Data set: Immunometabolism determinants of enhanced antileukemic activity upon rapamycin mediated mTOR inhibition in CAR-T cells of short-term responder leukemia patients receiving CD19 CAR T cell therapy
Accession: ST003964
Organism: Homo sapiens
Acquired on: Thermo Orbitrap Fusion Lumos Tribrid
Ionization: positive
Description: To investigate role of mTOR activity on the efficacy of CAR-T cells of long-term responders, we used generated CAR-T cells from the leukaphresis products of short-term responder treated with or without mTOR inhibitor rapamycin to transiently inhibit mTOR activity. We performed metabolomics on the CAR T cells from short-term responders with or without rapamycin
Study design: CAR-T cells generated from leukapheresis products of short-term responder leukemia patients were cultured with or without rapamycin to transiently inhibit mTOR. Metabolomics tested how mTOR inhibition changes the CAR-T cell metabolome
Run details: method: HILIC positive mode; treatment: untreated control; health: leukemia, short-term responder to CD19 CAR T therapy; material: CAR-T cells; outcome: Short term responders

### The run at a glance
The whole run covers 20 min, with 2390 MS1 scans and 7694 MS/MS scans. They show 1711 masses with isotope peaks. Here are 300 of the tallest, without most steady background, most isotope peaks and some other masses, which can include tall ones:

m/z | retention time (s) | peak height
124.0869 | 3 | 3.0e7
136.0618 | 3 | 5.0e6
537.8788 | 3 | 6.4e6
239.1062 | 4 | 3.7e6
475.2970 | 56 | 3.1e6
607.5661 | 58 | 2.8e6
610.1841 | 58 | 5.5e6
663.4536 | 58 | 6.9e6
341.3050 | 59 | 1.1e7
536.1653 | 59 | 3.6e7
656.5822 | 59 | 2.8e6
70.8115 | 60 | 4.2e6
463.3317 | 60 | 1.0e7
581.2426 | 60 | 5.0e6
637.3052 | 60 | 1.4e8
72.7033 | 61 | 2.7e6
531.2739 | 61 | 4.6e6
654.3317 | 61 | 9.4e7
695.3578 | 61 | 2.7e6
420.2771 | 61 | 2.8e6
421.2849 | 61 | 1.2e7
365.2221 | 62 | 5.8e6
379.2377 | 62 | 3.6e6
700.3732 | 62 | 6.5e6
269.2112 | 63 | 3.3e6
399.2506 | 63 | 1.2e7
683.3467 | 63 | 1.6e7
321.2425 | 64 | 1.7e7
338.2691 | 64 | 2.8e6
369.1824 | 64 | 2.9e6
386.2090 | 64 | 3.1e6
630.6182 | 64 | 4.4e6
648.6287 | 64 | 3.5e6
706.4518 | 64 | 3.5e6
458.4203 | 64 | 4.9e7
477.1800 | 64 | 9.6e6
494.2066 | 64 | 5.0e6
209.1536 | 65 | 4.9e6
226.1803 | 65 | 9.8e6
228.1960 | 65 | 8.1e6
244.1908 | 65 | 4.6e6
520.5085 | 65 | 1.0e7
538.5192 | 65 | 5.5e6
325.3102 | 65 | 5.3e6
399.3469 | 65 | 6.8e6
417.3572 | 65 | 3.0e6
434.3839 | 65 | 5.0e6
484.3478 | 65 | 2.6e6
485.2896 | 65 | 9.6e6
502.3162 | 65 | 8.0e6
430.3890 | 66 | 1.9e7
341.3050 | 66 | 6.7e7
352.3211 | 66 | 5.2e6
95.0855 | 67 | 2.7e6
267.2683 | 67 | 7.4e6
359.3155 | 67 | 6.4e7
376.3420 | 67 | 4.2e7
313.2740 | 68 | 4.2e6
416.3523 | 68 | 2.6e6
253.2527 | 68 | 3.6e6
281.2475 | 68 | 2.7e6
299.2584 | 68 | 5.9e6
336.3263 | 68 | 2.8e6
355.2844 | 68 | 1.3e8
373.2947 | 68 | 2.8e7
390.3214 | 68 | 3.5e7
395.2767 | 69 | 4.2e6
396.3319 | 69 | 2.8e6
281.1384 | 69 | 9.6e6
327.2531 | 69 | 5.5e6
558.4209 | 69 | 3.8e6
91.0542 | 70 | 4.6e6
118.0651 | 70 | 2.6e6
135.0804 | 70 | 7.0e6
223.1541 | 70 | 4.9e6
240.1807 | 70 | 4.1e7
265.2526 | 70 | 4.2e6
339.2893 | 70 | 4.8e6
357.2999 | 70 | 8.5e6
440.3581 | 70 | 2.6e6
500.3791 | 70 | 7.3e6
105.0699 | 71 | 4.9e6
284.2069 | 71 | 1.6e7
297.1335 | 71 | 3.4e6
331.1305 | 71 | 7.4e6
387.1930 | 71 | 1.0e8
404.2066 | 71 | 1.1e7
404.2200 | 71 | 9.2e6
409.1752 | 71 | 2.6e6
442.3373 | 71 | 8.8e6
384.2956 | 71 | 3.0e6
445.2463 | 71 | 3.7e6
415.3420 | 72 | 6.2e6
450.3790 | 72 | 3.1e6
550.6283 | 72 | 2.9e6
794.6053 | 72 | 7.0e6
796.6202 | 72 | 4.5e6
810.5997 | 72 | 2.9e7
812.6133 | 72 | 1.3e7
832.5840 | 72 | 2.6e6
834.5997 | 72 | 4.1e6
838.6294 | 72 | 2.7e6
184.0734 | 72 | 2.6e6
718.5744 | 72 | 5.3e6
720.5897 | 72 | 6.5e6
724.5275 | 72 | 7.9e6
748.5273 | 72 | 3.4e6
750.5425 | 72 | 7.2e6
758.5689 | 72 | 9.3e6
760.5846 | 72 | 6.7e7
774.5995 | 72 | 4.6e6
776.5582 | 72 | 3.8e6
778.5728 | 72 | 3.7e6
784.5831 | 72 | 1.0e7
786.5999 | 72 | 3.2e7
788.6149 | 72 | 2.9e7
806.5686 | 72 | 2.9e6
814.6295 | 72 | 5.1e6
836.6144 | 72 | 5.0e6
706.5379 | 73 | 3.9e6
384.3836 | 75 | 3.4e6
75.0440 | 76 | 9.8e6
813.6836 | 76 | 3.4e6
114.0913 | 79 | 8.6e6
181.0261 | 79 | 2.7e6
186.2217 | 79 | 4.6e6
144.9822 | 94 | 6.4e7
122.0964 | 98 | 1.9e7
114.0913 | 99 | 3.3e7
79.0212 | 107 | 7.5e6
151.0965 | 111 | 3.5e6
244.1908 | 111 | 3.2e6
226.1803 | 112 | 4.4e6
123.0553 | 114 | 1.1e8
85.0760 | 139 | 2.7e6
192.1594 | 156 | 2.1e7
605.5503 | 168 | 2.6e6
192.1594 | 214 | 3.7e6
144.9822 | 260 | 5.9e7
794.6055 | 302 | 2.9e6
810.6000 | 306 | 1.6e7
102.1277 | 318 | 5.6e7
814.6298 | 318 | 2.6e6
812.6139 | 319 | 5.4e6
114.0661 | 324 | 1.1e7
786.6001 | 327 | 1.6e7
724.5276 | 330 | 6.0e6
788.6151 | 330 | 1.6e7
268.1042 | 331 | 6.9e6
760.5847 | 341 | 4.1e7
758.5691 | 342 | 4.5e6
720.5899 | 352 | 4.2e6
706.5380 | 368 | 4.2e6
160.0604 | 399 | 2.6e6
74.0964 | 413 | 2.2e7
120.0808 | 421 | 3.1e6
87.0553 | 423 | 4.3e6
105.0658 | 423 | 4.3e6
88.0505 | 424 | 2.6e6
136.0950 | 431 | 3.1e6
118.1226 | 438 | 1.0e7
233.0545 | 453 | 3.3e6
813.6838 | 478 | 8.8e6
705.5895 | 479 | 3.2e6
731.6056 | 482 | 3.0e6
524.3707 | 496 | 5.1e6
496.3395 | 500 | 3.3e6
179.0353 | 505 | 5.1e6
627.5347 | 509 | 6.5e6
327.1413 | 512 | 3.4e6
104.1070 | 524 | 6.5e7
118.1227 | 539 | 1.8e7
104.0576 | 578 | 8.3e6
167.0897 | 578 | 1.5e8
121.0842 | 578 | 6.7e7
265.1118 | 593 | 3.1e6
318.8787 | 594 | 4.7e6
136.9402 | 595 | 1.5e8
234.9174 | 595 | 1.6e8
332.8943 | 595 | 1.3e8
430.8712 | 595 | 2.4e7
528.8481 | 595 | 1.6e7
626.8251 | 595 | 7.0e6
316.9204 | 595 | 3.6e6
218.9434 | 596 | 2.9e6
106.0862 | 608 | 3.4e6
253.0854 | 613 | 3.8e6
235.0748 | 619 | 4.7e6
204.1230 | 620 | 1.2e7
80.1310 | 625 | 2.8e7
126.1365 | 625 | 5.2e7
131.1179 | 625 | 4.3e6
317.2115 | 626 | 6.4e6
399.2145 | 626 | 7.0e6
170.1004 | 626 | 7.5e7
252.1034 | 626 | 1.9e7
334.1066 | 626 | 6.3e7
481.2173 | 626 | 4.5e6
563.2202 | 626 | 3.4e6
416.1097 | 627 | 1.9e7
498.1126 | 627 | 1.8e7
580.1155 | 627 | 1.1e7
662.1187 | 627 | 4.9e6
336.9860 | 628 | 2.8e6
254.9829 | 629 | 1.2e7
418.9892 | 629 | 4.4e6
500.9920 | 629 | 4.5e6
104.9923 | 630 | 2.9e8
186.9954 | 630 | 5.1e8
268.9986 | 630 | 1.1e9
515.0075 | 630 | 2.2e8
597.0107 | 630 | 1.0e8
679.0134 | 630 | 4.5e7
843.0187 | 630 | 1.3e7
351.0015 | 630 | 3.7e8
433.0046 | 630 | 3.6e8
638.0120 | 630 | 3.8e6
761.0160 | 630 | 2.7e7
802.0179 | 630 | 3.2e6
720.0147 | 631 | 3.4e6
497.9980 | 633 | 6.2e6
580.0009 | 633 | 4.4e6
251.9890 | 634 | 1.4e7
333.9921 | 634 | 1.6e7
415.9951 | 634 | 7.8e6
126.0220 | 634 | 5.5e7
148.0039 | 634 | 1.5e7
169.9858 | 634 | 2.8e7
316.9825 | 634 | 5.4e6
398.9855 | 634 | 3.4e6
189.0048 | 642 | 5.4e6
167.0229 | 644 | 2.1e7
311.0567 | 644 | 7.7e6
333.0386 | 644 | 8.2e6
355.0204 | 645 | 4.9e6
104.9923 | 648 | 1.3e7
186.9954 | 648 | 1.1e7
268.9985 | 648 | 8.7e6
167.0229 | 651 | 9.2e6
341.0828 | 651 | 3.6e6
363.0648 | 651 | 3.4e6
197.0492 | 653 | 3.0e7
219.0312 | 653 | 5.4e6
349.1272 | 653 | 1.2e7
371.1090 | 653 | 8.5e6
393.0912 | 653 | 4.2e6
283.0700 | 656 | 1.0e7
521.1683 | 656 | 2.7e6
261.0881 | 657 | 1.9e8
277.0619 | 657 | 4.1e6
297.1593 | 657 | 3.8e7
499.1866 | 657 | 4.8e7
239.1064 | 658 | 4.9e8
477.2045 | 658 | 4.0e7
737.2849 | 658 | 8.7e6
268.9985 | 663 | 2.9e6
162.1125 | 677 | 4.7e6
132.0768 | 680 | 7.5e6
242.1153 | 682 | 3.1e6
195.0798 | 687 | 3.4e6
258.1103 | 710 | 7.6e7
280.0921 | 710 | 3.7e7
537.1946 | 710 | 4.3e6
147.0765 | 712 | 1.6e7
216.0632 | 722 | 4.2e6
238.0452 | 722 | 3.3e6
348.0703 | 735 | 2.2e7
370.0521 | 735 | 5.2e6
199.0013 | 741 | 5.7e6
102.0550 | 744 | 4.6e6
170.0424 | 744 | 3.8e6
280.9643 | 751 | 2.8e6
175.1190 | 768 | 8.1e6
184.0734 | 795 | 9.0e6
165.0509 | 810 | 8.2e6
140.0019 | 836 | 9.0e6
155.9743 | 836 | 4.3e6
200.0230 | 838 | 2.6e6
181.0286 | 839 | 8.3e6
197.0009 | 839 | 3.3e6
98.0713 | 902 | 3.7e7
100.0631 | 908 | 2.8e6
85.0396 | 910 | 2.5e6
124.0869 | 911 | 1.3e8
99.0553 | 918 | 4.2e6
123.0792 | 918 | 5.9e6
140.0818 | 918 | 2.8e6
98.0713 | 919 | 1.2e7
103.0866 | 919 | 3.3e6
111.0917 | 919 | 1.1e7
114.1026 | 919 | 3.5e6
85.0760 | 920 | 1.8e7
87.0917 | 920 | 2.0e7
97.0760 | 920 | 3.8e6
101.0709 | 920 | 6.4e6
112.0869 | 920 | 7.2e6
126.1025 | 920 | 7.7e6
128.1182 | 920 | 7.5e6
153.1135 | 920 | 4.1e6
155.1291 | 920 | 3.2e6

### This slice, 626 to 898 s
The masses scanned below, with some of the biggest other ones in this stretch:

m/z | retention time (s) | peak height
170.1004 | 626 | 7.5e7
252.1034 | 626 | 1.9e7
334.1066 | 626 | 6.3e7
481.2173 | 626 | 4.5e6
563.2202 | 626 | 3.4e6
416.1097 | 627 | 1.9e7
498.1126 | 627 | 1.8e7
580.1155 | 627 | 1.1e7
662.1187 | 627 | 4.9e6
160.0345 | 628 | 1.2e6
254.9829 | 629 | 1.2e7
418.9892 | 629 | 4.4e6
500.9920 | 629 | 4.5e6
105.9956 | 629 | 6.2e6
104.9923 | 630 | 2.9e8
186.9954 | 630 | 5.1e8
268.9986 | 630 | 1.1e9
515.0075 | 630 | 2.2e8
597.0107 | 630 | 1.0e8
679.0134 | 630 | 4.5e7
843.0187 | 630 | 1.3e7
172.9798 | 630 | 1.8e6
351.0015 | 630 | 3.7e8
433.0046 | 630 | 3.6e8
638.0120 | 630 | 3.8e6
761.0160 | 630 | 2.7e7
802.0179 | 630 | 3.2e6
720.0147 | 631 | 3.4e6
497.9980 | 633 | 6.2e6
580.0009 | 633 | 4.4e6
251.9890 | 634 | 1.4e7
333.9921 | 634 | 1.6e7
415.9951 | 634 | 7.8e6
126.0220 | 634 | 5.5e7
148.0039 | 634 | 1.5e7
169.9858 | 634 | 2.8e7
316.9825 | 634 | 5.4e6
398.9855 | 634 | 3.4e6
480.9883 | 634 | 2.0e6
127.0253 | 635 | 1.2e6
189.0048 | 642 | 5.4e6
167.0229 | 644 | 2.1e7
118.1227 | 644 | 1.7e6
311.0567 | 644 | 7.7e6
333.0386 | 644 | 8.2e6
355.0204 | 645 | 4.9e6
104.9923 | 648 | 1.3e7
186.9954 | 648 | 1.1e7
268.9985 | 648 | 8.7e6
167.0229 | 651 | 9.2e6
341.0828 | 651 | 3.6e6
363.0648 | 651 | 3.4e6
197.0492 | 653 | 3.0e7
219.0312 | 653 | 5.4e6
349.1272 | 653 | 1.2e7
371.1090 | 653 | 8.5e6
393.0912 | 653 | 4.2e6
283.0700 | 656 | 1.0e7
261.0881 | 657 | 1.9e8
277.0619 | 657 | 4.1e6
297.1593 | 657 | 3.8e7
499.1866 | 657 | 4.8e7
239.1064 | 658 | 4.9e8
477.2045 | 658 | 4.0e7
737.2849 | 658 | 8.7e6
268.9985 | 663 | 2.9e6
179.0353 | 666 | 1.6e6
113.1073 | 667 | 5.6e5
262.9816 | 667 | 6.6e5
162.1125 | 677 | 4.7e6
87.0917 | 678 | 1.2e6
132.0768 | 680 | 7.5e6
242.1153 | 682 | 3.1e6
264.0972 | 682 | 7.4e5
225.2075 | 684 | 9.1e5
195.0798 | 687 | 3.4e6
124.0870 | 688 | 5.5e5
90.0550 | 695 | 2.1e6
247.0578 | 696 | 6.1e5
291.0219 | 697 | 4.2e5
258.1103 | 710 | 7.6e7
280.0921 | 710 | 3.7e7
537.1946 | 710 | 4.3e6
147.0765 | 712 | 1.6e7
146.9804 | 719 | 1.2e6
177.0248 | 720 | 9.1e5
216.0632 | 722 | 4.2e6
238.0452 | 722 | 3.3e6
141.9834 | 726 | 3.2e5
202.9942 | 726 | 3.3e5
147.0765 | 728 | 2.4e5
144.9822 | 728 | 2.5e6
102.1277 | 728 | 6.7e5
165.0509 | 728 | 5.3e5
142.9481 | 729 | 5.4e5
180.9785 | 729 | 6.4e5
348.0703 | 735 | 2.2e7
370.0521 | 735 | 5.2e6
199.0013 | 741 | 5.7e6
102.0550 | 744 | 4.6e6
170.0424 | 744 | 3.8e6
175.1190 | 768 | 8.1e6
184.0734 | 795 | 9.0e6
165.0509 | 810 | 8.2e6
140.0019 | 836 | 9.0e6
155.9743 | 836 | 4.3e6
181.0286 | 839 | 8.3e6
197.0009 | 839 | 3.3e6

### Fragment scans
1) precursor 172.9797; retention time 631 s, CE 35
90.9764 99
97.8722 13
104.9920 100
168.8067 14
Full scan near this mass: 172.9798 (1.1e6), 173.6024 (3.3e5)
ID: Reads as inorganic or metal-containing ion. (p = 0.65)

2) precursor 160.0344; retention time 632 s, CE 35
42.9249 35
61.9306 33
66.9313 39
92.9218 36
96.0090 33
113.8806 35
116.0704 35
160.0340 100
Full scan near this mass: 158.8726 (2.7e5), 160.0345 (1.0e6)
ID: Reads as inorganic or metal-containing ion. (p = 0.65)

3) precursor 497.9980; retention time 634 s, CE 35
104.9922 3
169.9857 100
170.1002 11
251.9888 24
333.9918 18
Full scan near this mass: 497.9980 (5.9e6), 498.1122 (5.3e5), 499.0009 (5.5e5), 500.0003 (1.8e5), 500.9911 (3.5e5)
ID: Tentative formulas, best first: C10H18N3O14P2S+ 0.16.

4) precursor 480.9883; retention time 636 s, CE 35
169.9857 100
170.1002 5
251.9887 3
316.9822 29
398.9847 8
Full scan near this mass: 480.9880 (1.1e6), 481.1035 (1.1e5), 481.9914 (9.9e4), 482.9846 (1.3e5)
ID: Reads as inorganic or metal-containing ion. (p = 0.80)

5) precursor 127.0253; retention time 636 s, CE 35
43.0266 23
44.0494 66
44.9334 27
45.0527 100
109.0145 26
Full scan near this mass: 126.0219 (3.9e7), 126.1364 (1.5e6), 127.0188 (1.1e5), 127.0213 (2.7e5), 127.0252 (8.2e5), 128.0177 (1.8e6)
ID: Composition C2H8NO3S+; not identified further. What was isolated is the M+1 isotope of that ion.

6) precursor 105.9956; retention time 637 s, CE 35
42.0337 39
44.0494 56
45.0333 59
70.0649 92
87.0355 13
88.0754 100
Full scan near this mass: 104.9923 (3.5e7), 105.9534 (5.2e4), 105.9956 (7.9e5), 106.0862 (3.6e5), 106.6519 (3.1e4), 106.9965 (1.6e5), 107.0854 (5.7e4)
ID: Low-mass fragments fit 42.0337 C2H4N+.

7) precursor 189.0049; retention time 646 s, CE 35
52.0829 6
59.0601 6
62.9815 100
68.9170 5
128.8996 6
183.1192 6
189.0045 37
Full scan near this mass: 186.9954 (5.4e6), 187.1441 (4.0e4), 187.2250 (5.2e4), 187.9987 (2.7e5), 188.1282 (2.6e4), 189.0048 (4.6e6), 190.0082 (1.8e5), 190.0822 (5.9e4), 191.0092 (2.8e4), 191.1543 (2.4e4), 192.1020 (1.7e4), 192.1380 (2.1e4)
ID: Reads as inorganic or metal-containing ion. (p = 0.65)

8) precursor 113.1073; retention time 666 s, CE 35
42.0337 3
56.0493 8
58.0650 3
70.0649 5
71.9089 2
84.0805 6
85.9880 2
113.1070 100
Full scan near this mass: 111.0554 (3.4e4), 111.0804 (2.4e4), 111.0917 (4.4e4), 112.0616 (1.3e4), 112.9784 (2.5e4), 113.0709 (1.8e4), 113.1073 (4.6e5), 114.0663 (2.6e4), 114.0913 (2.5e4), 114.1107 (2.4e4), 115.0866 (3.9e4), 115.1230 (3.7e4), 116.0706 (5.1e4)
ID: Putatively 1,4-Diazabicyclo[2.2.2]octane (C6H12N2, [M+H]+): C1CN2CCN1CC2. Compound class: Organoheterocyclic compounds / Diazinanes.
Peak formulas, by exact mass:
m/z 113.1070 C6H13N2+ (precursor)
m/z 84.0805 C5H10N+
m/z 70.0649 C4H8N+
m/z 58.0650 C3H8N+
m/z 56.0493 C3H6N+
m/z 42.0337 C2H4N+

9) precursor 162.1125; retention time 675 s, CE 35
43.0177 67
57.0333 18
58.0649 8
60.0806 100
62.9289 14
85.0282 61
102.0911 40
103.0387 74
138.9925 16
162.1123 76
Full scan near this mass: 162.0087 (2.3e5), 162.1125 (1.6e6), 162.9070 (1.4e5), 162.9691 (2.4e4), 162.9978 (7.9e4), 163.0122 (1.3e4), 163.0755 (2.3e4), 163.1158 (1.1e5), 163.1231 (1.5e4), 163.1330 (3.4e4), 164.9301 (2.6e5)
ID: Composition C7H16NO3+; not identified further. (p = 1.00). Class: Organonitrogen compounds.
Peak formulas, by exact mass:
m/z 162.1123 C7H16NO3+ (precursor)
m/z 103.0387 C4H7O3+
m/z 102.0911 C5H12NO+
m/z 85.0282 C4H5O2+
m/z 60.0806 C3H10N+
m/z 58.0649 C3H8N+
m/z 57.0333 C3H5O+
m/z 43.0177 C2H3O+

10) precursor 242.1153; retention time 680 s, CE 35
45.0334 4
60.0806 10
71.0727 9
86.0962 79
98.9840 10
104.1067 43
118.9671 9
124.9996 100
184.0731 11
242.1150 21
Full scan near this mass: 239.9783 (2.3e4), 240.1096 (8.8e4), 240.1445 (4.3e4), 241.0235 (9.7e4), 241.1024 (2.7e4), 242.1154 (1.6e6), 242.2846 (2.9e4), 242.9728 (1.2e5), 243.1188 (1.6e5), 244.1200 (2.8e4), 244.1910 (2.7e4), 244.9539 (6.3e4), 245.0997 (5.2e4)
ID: Composition C8H21NO5P+; not identified further. (p = 0.95).
Candidates, with the chance of each:
C[N+](C)(C)CCOP(=O)(O)OCCCO as [M+H]+: 17%
CC(O)COP(=O)([O-])OCC[N+](C)(C)C as [M+H]+ (in silico): 10%
CC(CO)OP(=O)([O-])OCC[N+](C)(C)C as [M+H]+ (in silico): 5%
something else: 68%
Peak formulas, by exact mass:
m/z 242.1150 C8H21NO5P+ (precursor)
m/z 184.0731 C5H15NO4P+
m/z 124.9996 C2H6O4P+
m/z 104.1067 C5H14NO+
m/z 98.9840 H4O4P+
m/z 86.0962 C5H12N+
m/z 60.0806 C3H10N+
m/z 45.0334 C2H5O+

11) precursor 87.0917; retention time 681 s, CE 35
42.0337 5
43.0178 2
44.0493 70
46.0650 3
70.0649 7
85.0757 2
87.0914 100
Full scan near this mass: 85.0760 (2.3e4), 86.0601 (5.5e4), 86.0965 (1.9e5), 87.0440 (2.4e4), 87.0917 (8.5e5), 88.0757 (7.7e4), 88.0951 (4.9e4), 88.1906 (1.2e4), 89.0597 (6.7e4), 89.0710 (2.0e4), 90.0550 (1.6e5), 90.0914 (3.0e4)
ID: Composition C4H11N2+; not identified further. (p = 1.00). Class: Diazinanes. May be an in-source fragment.
Peak formulas, by exact mass:
m/z 87.0914 C4H11N2+ (precursor)
m/z 70.0649 C4H8N+
m/z 46.0650 C2H8N+
m/z 44.0493 C2H6N+
m/z 42.0337 C2H4N+

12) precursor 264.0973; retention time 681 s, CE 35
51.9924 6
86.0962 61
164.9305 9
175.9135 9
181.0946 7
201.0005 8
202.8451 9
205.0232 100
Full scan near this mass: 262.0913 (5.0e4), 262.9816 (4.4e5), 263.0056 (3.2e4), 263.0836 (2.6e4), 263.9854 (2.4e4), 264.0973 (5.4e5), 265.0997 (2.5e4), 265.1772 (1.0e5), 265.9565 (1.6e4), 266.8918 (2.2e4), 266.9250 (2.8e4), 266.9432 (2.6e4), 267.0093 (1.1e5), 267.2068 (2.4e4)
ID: Composition C8H20NNaO5P+; not identified further. This ion alone may not settle the call. (p = 0.93).
Peak formulas, by exact mass:
m/z 205.0232 C5H11NaO5P+
m/z 86.0962 C5H12N+

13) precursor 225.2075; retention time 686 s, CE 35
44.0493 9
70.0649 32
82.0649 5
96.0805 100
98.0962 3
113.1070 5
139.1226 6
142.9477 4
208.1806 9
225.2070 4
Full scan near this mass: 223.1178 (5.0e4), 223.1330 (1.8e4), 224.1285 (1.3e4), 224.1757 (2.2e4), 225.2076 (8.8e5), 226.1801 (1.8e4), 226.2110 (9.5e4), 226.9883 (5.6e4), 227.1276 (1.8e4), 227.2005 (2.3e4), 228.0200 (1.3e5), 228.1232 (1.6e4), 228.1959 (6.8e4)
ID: Ion C12H25N4+, likely [M+H]+ of C12H24N4; structure open. (p = 0.91).
Candidates for C12H24N4 [M+H]+, with the chance of each:
CC1CC2NC(C)NC3NC(C)CC(N1)C23: 19%
5,12-dimethyl-1,4,8,11-tetrazacyclotetradeca-4,11-diene, CC1=NCCNCCC(C)=NCCNCC1: 8%
CC1CC2NC(C)CC3NC(C)CC(N1)N32: 7%
something else: 66%
Peak formulas, by exact mass:
m/z 225.2070 C12H25N4+ (precursor)
m/z 208.1806 C12H22N3+
m/z 139.1226 C8H15N2+
m/z 113.1070 C6H13N2+
m/z 96.0805 C6H10N+
m/z 82.0649 C5H8N+
m/z 70.0649 C4H8N+
m/z 44.0493 C2H6N+

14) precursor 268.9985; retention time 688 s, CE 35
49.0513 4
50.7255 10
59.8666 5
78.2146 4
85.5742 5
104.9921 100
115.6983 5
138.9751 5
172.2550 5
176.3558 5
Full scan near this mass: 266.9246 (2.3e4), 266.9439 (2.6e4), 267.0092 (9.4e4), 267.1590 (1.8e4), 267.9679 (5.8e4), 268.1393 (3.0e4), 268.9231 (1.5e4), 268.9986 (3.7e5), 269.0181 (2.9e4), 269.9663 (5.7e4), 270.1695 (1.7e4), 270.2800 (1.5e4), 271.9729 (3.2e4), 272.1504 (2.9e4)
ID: Reads as salt cluster ion (C6H9O6Na4+). This scan alone may not settle the call. (p = 0.95)

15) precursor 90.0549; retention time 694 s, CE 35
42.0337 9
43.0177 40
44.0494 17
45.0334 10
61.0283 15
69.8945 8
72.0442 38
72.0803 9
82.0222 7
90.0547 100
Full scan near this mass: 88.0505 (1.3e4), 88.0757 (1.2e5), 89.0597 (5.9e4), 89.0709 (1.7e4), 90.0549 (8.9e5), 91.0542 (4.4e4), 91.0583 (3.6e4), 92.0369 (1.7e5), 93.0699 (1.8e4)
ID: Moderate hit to beta-Alanine, NCCC(=O)O; C3H7NO2 as [M+H]+. The formula is firmer than the structure.
Peak formulas, by exact mass:
m/z 90.0547 C3H8NO2+ (precursor)
m/z 72.0442 C3H6NO+
m/z 61.0283 C2H5O2+
m/z 45.0334 C2H5O+
m/z 44.0494 C2H6N+
m/z 43.0177 C2H3O+

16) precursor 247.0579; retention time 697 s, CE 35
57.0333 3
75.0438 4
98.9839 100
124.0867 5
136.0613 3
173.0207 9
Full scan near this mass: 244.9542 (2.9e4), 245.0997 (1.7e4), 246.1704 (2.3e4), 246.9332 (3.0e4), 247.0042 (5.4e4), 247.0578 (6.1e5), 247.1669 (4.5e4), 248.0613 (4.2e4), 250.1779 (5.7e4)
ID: [M+H]+ of C6H15O8P, probably glycero-3-phospho-(1'-glycerol), O=P(O)(OCC(O)CO)OCC(O)CO. (p = 0.71).
Candidates for C6H15O8P [M+H]+, with the chance of each:
glycero-3-phospho-(1'-glycerol), O=P(O)(OCC(O)CO)OCC(O)CO: 71%
O=P(O)(OCC(O)CO)OC(CO)CO: 4%
something else: 25%
Peak formulas, by exact mass:
m/z 173.0207 C3H10O6P+
m/z 98.9839 H4O4P+

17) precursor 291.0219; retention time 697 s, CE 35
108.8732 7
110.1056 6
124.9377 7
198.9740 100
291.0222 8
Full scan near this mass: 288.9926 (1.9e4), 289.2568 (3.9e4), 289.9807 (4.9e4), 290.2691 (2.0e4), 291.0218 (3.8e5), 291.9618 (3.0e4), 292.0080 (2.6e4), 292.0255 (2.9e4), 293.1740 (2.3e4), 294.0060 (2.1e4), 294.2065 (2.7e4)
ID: Appears at about the same time as scan 16, and the two masses fit one molecule, C6H15O8P, as [M+H]+ there and [M+2Na-H]+ here. From this scan alone: Reads as inorganic or metal-containing ion. (p = 0.65)

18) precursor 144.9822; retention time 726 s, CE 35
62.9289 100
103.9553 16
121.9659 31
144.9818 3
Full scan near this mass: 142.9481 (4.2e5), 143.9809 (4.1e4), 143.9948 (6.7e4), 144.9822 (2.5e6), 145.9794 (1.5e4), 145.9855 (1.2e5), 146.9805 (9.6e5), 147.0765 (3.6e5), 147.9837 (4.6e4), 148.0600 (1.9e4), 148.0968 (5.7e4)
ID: Reads as inorganic or metal-containing ion. (p = 0.80)

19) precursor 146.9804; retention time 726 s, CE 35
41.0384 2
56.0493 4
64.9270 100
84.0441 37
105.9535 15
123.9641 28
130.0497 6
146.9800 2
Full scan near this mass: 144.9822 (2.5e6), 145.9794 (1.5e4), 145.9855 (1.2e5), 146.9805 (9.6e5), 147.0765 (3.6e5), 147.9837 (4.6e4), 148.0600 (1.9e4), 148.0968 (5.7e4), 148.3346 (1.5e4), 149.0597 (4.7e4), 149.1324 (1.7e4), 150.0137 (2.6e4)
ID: No annotation.

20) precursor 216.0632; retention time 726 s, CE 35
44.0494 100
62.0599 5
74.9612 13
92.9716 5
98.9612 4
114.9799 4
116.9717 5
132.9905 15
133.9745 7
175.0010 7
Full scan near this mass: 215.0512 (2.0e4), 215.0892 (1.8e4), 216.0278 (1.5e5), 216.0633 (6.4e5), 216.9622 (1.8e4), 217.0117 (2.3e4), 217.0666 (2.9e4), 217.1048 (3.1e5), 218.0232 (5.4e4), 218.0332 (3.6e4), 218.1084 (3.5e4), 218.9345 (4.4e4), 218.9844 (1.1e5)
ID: [M+H]+ of C5H14NO6P, probably glycerol-3-phosphoethanolamine, NCCOP(=O)(O)OCC(O)CO. This scan alone may not settle the call. (p = 0.72).
Candidates for C5H14NO6P [M+H]+, with the chance of each:
glycerol-3-phosphoethanolamine, NCCOP(=O)(O)OCC(O)CO: 72%
something else: 28%
Peak formulas, by exact mass:
m/z 62.0599 C2H8NO+
m/z 44.0494 C2H6N+

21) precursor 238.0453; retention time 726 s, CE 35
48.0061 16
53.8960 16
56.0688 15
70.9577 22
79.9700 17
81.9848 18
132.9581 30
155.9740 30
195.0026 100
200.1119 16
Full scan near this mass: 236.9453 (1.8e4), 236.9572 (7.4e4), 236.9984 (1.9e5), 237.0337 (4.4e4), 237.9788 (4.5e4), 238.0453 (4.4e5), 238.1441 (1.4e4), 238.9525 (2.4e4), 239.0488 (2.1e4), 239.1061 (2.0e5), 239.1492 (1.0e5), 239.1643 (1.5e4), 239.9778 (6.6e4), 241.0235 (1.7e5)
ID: Appears at about the same time as scan 20, and together they fit one molecule, C5H14NO6P, as [M+H]+ there and [M+Na]+ here. Tentatively glycerol-3-phosphoethanolamine, NCCOP(=O)(O)OCC(O)CO or a related isomer (C5H14NO6P, [M+Na]+). Some main peaks are unassigned, so the spectrum may be mixed.

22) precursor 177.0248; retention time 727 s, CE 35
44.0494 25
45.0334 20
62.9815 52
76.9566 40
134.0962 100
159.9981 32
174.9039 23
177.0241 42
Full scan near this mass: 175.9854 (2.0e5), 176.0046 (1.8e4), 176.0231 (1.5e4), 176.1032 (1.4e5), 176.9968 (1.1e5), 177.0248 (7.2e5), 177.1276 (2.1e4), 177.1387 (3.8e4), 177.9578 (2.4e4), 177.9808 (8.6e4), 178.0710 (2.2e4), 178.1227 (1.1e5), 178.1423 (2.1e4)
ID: Losses from the precursor: NH3 to 159.9981.

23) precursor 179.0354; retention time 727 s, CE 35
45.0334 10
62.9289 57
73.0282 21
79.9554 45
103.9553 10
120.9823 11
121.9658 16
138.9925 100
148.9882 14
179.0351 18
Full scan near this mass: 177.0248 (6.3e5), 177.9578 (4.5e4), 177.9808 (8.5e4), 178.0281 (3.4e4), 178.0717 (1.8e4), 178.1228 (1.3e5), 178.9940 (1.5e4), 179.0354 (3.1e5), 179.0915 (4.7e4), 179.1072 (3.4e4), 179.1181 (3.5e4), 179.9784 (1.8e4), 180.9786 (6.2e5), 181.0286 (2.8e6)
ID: Low-mass fragments fit 73.0282 C3H5O2+, 45.0334 C2H5O+.

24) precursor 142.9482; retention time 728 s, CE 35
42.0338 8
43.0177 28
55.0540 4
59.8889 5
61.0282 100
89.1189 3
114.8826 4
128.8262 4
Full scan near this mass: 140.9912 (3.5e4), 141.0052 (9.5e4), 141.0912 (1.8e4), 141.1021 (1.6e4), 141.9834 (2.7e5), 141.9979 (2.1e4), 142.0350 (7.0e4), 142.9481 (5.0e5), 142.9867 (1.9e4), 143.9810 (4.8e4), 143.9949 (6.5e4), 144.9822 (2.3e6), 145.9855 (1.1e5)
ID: Unknown.

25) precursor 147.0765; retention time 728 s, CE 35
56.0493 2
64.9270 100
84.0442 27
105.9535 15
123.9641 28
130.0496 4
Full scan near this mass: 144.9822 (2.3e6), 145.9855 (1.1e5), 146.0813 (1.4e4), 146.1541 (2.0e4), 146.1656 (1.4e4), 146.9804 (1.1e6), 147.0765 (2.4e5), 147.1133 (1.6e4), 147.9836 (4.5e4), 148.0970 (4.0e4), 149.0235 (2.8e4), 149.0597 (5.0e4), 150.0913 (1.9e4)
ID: Composition C5H11N2O3+; not identified further. Some main peaks are unassigned, so the spectrum may be mixed. The spectrum may be mixed.

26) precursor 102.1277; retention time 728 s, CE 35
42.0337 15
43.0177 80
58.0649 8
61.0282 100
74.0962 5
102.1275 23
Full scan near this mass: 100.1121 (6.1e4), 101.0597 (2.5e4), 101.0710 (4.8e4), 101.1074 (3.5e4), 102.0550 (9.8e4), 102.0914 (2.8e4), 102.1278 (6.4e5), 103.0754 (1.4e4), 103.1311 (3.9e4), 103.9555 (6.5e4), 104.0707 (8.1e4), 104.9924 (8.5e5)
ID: Composition C6H16N+; not identified further. Some main peaks are unassigned, so the spectrum may be mixed.

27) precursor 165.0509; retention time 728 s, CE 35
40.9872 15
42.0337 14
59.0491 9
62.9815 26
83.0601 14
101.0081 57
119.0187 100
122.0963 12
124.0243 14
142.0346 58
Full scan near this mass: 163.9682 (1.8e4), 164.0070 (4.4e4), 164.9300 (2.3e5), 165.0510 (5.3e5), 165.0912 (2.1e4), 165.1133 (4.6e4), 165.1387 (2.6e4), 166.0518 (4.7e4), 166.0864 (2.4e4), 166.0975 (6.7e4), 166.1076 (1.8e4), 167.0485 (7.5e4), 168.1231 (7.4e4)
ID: Reads as magnesium adduct ion (MgC6H9N2O2+). (p = 0.65)

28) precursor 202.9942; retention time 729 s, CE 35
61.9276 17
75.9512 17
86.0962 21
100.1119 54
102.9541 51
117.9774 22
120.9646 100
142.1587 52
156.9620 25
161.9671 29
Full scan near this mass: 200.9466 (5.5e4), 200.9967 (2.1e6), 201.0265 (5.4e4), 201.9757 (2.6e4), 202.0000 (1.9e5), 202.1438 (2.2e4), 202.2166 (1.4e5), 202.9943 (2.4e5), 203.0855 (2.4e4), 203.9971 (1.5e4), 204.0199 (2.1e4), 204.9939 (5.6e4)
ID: Reads as inorganic or metal-containing ion. (p = 0.80)

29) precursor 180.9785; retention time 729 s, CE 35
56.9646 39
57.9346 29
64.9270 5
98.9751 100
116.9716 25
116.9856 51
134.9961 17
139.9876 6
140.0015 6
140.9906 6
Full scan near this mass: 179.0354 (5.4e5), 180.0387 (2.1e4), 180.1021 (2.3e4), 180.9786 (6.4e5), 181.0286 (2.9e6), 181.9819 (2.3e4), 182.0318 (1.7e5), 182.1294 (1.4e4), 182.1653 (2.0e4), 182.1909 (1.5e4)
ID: Reads as inorganic or metal-containing ion. (p = 0.80) The spectrum may be mixed.

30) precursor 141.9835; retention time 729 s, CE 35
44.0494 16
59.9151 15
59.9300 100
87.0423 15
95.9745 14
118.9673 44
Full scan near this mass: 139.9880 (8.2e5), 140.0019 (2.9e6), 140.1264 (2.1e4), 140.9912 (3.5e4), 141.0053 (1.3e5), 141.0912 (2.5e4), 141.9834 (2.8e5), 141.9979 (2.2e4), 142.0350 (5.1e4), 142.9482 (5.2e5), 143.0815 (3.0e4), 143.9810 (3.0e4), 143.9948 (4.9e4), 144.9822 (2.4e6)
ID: Reads as inorganic or metal-containing ion. (p = 0.80)

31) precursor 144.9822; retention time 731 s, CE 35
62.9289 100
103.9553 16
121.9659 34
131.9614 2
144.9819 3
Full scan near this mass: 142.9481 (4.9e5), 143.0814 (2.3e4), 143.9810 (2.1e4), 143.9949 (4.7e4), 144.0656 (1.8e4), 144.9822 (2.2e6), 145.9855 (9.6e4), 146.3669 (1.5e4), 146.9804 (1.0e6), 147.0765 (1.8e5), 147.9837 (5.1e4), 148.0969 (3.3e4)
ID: Reads as inorganic or metal-containing ion. (p = 0.80)

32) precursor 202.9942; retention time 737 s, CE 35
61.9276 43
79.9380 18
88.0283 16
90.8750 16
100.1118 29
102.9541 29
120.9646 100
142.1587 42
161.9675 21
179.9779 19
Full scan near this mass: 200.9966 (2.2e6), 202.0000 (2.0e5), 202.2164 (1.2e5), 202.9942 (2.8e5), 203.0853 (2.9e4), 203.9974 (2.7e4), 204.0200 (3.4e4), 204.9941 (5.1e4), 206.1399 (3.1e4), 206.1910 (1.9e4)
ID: Reads as inorganic or metal-containing ion. (p = 0.80)

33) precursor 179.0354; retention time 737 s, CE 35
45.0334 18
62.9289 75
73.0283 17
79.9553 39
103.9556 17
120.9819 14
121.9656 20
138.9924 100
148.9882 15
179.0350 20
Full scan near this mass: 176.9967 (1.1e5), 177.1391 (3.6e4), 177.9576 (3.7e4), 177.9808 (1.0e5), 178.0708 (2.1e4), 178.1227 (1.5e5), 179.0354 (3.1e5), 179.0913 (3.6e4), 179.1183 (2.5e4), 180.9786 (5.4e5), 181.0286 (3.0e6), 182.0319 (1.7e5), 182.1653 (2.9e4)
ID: Low-mass fragments fit 73.0283 C3H5O2+, 45.0334 C2H5O+.

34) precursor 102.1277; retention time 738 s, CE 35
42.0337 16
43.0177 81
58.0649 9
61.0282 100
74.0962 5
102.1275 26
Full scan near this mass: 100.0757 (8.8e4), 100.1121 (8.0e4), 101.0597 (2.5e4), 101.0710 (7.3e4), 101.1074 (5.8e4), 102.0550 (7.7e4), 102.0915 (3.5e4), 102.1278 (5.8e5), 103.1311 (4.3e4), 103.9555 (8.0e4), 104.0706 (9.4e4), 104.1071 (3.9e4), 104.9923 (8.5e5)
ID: Composition C6H16N+; not identified further. Some main peaks are unassigned, so the spectrum may be mixed.

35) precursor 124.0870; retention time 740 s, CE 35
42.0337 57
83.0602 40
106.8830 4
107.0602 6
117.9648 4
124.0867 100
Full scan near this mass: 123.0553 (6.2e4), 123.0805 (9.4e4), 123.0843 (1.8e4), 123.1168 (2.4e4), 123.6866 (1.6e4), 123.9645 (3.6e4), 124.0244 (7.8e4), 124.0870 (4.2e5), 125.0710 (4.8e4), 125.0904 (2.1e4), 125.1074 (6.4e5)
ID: Composition C6H10N3+; not identified further. (p = 1.00).
Peak formulas, by exact mass:
m/z 124.0867 C6H10N3+ (precursor)
m/z 107.0602 C6H7N2+
m/z 83.0602 C4H7N2+
m/z 42.0337 C2H4N+

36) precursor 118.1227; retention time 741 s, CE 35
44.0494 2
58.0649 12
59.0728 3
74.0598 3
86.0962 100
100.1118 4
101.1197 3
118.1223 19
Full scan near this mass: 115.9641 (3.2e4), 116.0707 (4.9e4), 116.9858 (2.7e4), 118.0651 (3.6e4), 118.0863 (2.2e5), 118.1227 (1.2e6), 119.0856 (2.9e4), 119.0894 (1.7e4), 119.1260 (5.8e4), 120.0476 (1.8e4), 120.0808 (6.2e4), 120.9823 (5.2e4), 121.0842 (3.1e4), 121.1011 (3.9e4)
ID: Composition C6H16NO+; not identified further. (p = 1.00).
Peak formulas, by exact mass:
m/z 118.1223 C6H16NO+ (precursor)
m/z 86.0962 C5H12N+
m/z 58.0649 C3H8N+

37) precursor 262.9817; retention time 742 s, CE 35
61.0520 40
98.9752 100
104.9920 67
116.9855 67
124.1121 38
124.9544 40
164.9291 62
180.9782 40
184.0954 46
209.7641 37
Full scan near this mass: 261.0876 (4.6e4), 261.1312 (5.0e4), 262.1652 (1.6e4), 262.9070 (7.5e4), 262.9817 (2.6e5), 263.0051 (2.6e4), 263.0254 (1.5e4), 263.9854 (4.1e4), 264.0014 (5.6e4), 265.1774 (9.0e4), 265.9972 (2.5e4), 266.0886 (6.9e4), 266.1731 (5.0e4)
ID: Reads as inorganic or metal-containing ion. (p = 0.65)

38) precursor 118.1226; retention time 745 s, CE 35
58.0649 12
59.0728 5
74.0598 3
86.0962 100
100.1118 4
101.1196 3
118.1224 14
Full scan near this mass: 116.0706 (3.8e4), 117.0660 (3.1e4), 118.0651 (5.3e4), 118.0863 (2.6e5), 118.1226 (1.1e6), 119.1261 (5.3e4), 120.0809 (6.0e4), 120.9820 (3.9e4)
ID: Composition C6H16NO+; not identified further. (p = 1.00).
Peak formulas, by exact mass:
m/z 118.1224 C6H16NO+ (precursor)
m/z 86.0962 C5H12N+
m/z 58.0649 C3H8N+

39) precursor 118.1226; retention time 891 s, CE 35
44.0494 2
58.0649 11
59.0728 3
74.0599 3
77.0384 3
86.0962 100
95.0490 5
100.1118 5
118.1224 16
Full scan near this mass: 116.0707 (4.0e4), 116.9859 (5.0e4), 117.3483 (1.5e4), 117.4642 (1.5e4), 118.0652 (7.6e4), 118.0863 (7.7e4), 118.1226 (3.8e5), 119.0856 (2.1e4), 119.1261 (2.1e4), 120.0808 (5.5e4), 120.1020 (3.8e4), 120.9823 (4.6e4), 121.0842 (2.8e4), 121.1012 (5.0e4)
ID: Composition C6H16NO+; not identified further. (p = 1.00).
Candidates for C6H15NO [M+H]+, with the chance of each:
N,N-diethylethanamine oxide, CC[N+]([O-])(CC)CC: 11%
something else: 89%
Peak formulas, by exact mass:
m/z 118.1224 C6H16NO+ (precursor)
m/z 100.1118 C6H14N+
m/z 86.0962 C5H12N+
m/z 58.0649 C3H8N+

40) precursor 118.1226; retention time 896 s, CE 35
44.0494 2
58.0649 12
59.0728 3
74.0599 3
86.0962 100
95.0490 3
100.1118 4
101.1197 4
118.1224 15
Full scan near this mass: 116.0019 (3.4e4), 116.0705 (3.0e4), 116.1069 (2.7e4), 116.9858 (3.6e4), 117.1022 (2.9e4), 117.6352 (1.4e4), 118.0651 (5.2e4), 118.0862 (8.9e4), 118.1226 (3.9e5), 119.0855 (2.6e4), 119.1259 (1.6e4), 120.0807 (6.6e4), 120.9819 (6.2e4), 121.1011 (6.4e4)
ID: Composition C6H16NO+; not identified further. (p = 1.00).
Peak formulas, by exact mass:
m/z 118.1224 C6H16NO+ (precursor)
m/z 100.1118 C6H14N+
m/z 86.0962 C5H12N+
m/z 58.0649 C3H8N+

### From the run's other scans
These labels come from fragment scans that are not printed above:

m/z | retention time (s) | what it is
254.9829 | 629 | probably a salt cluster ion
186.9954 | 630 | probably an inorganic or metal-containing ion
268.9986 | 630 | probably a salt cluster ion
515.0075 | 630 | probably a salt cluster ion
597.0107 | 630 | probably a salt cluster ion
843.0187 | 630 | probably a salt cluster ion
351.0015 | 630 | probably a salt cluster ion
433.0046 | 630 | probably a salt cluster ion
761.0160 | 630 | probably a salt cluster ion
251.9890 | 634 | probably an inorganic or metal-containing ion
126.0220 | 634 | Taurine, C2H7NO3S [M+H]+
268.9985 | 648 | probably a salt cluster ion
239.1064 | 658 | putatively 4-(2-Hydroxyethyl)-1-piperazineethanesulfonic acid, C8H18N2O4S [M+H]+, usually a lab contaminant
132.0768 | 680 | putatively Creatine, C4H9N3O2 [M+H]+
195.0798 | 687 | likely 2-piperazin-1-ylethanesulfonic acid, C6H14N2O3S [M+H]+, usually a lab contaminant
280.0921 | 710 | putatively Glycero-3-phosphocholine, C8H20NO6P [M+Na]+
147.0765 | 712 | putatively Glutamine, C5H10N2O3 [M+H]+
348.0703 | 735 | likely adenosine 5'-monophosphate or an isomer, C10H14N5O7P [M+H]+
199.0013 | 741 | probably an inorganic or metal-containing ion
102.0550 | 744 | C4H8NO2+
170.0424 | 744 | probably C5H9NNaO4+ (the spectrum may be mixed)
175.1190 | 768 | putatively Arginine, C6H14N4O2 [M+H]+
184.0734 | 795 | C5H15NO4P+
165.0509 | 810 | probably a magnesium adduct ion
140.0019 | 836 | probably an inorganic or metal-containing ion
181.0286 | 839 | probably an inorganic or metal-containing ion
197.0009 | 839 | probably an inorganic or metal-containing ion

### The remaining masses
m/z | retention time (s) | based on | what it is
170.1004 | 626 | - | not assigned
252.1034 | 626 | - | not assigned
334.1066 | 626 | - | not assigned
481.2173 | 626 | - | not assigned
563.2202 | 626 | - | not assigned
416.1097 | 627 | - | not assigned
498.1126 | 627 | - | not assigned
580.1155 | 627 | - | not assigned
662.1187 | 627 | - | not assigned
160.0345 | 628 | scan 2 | probably an inorganic or metal-containing ion
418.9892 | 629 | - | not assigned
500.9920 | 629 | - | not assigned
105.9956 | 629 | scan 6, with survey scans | probably an isotope peak of 104.9923
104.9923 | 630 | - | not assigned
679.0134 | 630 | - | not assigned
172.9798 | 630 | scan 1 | probably an inorganic or metal-containing ion
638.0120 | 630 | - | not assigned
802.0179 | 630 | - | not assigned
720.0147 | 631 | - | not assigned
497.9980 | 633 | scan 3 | not assigned
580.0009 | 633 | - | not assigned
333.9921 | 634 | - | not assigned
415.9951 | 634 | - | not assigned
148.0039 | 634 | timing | probably [M+Na]+ of the molecule that gives 126.0220 (Taurine)
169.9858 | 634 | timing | probably [M+2Na-H]+ of the molecule that gives 126.0220 (Taurine)
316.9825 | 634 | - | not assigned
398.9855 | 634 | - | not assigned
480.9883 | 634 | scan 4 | probably an inorganic or metal-containing ion
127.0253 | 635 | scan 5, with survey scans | probably an isotope peak of 126.0220
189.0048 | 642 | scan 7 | probably an inorganic or metal-containing ion
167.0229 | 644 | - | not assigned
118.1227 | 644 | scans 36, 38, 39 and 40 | C6H16NO+
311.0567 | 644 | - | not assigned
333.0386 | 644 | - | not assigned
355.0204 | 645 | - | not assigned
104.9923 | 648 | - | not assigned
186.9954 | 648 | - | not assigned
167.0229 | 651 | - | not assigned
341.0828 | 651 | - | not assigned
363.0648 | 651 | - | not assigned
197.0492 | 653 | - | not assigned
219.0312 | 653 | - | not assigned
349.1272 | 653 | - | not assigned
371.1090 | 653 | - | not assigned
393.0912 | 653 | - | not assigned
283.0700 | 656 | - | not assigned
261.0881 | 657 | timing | probably [M+Na]+ of the molecule that gives 239.1064 (C8H18N2O4S), usually a lab contaminant
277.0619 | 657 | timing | probably [M+K]+ of the molecule that gives 239.1064 (C8H18N2O4S), usually a lab contaminant
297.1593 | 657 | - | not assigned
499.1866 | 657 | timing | probably [2M+Na]+ of the molecule that gives 239.1064 (C8H18N2O4S), usually a lab contaminant
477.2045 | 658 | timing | probably [2M+H]+ of the molecule that gives 239.1064 (C8H18N2O4S), usually a lab contaminant
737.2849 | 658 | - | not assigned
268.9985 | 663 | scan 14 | probably a salt cluster ion
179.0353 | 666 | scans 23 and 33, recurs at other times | not assigned (perhaps background, or a peak's tail)
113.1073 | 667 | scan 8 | putatively 1,4-Diazabicyclo[2.2.2]octane, C6H12N2 [M+H]+, usually a lab contaminant
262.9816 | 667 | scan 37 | probably an inorganic or metal-containing ion
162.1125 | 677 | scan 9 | C7H16NO3+
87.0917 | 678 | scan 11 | C4H11N2+
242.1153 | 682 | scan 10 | C8H21NO5P+
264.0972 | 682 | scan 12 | probably C8H20NNaO5P+
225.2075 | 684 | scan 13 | probably C12H24N4 [M+H]+
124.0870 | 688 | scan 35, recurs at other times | C6H10N3+ (perhaps background, or a peak's tail)
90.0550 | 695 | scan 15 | tentatively beta-Alanine or an isomer, C3H7NO2 [M+H]+
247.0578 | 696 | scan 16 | likely glycero-3-phospho-(1'-glycerol), C6H15O8P [M+H]+
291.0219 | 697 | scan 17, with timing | probably [M+2Na-H]+ of the molecule that gives 247.0578 (likely glycero-3-phospho-(1'-glycerol))
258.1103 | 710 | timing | probably [M+H]+ of the molecule that gives 280.0921 (putatively Glycero-3-phosphocholine)
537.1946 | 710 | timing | probably [2M+Na]+ of the molecule that gives 280.0921 (putatively Glycero-3-phosphocholine)
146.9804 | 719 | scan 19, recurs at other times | not assigned (perhaps background, or a peak's tail)
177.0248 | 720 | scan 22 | not assigned
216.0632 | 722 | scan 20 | likely glycerol-3-phosphoethanolamine, C5H14NO6P [M+H]+
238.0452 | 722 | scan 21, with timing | probably [M+Na]+ of the molecule that gives 216.0632 (likely glycerol-3-phosphoethanolamine)
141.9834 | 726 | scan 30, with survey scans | probably an isotope peak of 139.9880
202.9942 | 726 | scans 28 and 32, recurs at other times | probably an inorganic or metal-containing ion (perhaps background, or a peak's tail)
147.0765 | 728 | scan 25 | probably C5H11N2O3+ (the spectrum may be mixed)
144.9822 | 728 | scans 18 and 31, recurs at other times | probably an inorganic or metal-containing ion (perhaps background, or a peak's tail)
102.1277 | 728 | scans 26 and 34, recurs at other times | probably C6H16N+ (the spectrum may be mixed) (perhaps background, or a peak's tail)
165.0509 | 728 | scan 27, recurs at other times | probably a magnesium adduct ion (perhaps background, or a peak's tail)
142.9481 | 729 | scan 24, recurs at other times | not assigned (perhaps background, or a peak's tail)
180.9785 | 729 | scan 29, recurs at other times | probably an inorganic or metal-containing ion (perhaps background, or a peak's tail)
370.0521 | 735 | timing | probably [M+Na]+ of the molecule that gives 348.0703 (likely adenosine 5'-monophosphate or an isomer)
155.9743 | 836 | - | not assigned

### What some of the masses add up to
- At 634 s, 3 masses probably come from one molecule, Taurine (C2H7NO3S): 126.0220 [M+H]+, 148.0039 [M+Na]+ and 169.9858 [M+2Na-H]+.
- At 658 s, 5 masses probably come from one molecule, putatively 4-(2-Hydroxyethyl)-1-piperazineethanesulfonic acid (C8H18N2O4S), usually a lab contaminant: 239.1064 [M+H]+, 261.0881 [M+Na]+, 277.0619 [M+K]+, 477.2045 [2M+H]+ and 499.1866 [2M+Na]+.
- At 696 s, 2 masses probably come from one molecule, likely glycero-3-phospho-(1'-glycerol) (C6H15O8P): 247.0578 [M+H]+ and 291.0219 [M+2Na-H]+.
- At 710 s, 3 masses probably come from one molecule, putatively Glycero-3-phosphocholine (C8H20NO6P): 280.0921 [M+Na]+, 258.1103 [M+H]+ and 537.1946 [2M+Na]+.
- At 722 s, 2 masses probably come from one molecule, likely glycerol-3-phosphoethanolamine (C5H14NO6P): 216.0632 [M+H]+ and 238.0452 [M+Na]+.
- At 735 s, 2 masses probably come from one molecule, likely adenosine 5'-monophosphate or an isomer (C10H14N5O7P): 348.0703 [M+H]+ and 370.0521 [M+Na]+.